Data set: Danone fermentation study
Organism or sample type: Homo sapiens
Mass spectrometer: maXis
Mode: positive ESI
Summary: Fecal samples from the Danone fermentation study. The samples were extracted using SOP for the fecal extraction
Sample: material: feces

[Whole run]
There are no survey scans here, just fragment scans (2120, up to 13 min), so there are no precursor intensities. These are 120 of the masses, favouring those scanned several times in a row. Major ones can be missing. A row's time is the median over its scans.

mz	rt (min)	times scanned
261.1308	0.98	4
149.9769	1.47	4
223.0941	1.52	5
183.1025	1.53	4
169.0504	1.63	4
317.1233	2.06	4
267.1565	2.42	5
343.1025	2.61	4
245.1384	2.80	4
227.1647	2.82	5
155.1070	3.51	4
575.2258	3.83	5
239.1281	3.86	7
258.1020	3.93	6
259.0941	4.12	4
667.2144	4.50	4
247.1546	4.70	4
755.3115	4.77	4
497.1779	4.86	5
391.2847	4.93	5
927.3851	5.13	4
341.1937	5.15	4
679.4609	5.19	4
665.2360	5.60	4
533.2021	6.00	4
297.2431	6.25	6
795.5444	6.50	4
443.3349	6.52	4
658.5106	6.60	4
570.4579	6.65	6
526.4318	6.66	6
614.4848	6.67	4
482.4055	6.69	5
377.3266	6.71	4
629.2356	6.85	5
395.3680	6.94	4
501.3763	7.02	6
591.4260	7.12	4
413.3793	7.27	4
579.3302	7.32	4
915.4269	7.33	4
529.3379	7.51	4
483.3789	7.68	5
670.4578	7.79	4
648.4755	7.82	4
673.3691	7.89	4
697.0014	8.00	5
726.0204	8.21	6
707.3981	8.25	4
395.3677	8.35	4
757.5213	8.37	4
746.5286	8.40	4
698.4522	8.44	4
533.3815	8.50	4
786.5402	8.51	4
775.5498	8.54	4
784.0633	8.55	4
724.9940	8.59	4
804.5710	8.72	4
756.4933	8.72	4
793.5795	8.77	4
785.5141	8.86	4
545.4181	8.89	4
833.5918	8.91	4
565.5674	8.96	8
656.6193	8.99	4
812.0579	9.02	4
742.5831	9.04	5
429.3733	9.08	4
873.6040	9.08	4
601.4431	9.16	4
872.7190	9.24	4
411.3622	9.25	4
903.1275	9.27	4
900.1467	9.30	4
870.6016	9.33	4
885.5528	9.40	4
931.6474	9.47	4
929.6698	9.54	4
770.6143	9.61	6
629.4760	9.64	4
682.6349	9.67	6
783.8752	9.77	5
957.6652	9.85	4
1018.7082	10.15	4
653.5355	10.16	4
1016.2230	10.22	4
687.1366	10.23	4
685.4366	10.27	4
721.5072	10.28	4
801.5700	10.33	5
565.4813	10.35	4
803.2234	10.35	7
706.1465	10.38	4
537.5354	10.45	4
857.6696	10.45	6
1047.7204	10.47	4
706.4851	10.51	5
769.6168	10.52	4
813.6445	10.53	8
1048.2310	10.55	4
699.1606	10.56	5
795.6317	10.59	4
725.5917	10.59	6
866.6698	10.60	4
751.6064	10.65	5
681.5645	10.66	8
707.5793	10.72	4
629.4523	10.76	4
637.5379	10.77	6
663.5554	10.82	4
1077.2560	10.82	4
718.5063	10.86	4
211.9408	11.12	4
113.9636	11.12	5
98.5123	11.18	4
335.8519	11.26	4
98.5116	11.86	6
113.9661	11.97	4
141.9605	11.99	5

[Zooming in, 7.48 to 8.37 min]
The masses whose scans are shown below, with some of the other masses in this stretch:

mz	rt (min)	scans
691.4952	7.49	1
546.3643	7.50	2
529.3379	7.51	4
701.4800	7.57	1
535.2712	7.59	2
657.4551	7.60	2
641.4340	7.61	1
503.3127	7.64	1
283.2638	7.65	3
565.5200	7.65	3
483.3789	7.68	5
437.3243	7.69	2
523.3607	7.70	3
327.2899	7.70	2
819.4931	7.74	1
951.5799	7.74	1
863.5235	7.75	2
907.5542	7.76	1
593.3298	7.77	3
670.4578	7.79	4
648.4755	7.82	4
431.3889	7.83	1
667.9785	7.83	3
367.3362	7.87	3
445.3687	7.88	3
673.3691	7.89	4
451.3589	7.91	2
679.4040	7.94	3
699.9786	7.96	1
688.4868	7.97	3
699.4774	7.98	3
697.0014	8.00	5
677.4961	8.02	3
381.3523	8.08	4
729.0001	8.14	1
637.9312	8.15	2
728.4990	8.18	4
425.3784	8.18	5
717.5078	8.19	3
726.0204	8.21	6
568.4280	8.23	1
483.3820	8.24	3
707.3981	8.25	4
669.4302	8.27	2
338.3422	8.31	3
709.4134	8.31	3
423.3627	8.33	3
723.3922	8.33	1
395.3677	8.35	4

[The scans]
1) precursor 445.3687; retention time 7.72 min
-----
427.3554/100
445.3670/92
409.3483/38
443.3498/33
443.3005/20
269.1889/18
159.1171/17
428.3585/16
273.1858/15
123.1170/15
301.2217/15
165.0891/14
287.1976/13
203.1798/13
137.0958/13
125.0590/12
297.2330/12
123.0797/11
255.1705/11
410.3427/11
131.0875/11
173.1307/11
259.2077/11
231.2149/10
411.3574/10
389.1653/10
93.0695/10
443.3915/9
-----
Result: Composition C29H49O3+; not identified further. This scan alone may not settle the call.

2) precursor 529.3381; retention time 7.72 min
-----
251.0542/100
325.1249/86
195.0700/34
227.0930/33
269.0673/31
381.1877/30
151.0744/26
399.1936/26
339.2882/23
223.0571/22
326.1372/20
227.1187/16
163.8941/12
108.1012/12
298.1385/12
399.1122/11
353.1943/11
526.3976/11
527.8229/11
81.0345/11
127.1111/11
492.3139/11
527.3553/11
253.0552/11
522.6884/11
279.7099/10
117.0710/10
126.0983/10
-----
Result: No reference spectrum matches. Formula: undetermined. By mass alone: 117.0710 C9H9+, 81.0345 C5H5O+.

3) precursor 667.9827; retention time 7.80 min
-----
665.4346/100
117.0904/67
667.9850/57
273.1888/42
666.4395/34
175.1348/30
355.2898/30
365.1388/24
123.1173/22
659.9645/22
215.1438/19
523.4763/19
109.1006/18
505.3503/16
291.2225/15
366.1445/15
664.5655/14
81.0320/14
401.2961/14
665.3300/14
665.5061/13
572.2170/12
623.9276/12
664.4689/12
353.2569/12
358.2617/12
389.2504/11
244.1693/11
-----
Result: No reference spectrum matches. Formula: undetermined. By mass alone: 123.1173 C9H15+, 109.1006 C8H13+.

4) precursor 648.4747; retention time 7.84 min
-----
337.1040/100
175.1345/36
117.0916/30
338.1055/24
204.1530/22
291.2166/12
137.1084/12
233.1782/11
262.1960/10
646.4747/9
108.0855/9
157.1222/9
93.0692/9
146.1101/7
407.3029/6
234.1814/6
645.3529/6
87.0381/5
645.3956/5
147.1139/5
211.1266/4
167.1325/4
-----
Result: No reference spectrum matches. Formula: undetermined. By mass alone: 137.1084 C8H13N2+, 117.0916 C6H13O2+, 93.0692 C7H9+.

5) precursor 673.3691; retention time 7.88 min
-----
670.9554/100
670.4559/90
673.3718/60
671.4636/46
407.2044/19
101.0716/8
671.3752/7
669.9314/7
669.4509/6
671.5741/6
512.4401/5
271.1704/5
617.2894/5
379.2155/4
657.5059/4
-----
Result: Ion formula probably C39H54NaO8+. This ion alone may not settle the call. Some main peaks are unassigned, so the spectrum may be mixed.

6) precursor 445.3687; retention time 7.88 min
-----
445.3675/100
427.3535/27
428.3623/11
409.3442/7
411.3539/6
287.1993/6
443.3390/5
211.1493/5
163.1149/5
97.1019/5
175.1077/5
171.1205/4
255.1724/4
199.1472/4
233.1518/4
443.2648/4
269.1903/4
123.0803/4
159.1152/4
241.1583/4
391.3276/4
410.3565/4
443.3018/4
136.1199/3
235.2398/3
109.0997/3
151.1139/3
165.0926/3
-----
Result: Ion formula probably C29H49O3+.

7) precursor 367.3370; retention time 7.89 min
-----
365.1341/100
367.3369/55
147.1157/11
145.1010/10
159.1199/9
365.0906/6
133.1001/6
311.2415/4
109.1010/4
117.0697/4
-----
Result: Composition C27H43+; not identified further. This scan alone may not settle the call.

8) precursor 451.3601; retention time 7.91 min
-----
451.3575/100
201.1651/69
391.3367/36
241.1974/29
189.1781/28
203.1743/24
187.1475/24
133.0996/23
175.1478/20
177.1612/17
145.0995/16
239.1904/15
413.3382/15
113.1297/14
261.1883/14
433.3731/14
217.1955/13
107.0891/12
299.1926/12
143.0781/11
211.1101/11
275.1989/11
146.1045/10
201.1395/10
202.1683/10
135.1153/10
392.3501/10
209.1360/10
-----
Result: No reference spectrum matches. Formula: undetermined.

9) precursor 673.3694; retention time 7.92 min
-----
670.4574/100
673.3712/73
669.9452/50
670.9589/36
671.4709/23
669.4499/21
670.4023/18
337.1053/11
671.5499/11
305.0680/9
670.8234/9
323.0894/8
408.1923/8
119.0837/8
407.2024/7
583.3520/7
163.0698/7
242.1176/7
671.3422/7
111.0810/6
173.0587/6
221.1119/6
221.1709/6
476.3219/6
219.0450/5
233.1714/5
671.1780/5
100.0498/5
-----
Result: Ion formula probably C39H54NaO8+. This ion alone may not settle the call. Some main peaks are unassigned, so the spectrum may be mixed.

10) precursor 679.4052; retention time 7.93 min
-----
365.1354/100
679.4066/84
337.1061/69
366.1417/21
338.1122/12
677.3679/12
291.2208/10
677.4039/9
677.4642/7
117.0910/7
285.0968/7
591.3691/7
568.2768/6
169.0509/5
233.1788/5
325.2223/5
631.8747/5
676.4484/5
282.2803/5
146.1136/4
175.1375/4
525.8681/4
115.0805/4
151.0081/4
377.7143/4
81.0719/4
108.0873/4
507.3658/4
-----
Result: Ion formula probably C37H59O11+. This scan alone may not settle the call.

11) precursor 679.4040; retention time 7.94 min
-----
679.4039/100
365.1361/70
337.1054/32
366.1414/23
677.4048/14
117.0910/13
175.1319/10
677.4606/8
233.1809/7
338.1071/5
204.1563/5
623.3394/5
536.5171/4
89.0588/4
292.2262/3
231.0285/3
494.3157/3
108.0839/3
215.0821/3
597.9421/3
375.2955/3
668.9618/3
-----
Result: Ion formula probably C37H59O11+. This scan alone may not settle the call.

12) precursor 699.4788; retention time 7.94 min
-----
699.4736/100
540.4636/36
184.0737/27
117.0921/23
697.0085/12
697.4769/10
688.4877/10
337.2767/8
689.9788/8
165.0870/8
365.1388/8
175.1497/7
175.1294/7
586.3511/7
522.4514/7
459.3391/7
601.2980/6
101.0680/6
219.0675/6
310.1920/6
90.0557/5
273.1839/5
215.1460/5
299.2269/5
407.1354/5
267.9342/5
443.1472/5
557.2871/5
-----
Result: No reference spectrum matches. Formula: undetermined. By mass alone: 117.0921 C6H13O2+, 90.0557 C3H8NO2+.

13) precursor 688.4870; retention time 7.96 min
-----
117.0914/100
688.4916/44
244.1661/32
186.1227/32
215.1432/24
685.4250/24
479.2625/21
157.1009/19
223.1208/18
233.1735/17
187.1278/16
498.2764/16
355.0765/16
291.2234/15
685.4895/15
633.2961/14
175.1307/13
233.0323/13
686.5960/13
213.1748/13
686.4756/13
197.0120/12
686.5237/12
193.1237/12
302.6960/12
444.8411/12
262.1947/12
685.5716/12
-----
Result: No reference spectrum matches. Formula: undetermined. By mass alone: 157.1009 C12H13+, 117.0914 C6H13O2+.

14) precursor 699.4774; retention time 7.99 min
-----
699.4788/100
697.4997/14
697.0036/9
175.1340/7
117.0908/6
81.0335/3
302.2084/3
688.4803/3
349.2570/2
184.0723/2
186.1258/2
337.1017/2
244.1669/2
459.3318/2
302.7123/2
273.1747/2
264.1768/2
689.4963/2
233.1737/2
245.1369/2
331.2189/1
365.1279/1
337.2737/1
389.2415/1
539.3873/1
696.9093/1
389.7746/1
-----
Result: Ion formula probably C40H68NaO8+. This ion alone may not settle the call.

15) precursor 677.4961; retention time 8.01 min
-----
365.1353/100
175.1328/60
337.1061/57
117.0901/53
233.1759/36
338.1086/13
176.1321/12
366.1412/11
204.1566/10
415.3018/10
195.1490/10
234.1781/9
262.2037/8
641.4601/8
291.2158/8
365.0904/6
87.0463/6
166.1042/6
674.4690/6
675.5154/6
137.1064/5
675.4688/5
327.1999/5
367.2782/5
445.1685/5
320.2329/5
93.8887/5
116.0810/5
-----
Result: Ion formula probably C40H69O8+. This scan alone may not settle the call.

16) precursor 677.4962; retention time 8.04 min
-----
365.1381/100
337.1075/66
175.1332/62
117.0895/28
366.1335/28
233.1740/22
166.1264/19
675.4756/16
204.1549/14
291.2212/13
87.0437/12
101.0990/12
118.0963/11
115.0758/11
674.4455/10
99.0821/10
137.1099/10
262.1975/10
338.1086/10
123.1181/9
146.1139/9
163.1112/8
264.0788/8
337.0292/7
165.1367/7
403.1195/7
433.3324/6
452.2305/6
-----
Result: Ion formula probably C40H69O8+. This scan alone may not settle the call.

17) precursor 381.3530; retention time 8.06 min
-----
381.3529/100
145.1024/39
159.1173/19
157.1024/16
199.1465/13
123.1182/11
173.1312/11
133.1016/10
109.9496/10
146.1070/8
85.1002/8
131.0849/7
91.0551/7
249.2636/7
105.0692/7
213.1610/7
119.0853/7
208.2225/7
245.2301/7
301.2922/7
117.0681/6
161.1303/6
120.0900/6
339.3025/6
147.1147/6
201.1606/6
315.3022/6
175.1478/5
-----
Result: Ion formula probably C28H45+. This scan alone may not settle the call.

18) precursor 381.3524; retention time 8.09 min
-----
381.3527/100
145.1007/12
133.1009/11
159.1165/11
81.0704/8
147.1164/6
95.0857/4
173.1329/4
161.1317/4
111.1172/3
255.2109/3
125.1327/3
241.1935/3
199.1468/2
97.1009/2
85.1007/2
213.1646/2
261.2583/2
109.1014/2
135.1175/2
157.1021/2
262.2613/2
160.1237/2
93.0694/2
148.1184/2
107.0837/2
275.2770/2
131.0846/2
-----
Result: Ion formula probably C28H45+. Confidence 0.67.

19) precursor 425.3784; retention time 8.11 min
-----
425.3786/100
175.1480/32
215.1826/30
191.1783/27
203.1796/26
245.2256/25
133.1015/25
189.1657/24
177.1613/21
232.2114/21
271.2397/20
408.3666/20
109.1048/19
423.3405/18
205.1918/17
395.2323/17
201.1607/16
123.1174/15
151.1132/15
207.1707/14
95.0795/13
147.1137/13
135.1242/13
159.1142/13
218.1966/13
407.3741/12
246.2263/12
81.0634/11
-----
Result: Composition C30H49O+; not identified further.

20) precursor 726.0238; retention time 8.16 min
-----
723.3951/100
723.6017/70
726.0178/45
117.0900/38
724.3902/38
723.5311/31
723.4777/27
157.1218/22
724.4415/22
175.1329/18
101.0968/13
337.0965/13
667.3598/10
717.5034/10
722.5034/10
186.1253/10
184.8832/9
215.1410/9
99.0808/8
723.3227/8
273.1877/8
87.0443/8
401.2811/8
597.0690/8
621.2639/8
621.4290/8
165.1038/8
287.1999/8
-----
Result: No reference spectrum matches. Formula: undetermined. By mass alone: 101.0968 C6H13O+, 99.0808 C6H11O+, 87.0443 C4H7O2+.

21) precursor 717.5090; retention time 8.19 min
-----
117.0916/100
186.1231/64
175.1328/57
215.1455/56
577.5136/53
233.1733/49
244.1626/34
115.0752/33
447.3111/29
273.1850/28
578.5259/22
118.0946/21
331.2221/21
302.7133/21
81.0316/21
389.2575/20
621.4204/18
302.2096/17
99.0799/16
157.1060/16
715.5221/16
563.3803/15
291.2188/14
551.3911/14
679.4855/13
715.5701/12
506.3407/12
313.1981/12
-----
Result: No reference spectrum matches. Formula: undetermined. By mass alone: 117.0916 C6H13O2+.

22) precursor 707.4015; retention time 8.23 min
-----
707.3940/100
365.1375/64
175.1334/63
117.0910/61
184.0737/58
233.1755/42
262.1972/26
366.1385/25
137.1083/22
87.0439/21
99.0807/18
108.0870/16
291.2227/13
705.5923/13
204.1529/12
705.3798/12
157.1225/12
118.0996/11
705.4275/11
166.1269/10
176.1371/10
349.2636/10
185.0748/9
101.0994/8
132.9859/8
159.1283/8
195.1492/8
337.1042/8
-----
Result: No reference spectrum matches. Formula: undetermined. By mass alone: 137.1083 C8H13N2+, 87.0439 C4H7O2+.

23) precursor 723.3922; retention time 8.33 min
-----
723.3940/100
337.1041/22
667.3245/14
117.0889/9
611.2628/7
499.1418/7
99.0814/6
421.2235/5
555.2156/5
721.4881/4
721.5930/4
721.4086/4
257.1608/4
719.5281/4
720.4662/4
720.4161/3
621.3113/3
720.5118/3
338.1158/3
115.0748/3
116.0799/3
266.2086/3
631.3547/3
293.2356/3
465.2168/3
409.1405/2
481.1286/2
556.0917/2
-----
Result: Ion C39H48FN10O3+; neutral C39H47FN10O3, RDBE 21; structure open.

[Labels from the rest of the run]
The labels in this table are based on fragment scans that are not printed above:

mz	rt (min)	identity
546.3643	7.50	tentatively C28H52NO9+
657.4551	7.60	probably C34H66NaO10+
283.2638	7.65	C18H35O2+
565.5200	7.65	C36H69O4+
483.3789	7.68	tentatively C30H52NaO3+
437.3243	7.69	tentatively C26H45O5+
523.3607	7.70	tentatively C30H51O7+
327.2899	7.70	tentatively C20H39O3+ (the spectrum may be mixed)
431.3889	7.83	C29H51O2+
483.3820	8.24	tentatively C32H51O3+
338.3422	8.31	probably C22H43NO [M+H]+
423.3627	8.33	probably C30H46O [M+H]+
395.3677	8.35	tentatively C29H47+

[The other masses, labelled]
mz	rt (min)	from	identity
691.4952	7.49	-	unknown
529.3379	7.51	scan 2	unknown
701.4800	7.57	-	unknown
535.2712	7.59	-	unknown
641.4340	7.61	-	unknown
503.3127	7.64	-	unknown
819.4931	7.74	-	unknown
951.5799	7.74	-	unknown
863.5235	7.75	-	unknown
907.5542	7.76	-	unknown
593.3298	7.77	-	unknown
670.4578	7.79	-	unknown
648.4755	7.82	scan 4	unknown
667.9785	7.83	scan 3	unknown
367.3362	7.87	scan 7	probably C27H43+
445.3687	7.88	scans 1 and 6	probably C29H49O3+
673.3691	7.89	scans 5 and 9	tentatively C39H54NaO8+ (the spectrum may be mixed)
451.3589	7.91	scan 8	unknown
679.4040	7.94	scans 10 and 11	tentatively C37H59O11+
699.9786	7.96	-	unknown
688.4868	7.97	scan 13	unknown
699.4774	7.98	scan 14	tentatively C40H68NaO8+
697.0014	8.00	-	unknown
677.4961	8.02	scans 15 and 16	tentatively C40H69O8+
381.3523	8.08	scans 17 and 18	tentatively C28H45+
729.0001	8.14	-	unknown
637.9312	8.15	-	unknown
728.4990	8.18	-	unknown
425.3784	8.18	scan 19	probably C30H49O+
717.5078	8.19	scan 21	unknown
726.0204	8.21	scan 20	unknown
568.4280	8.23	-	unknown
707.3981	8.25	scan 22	unknown
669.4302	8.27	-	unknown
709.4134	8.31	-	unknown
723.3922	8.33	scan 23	C39H48FN10O3+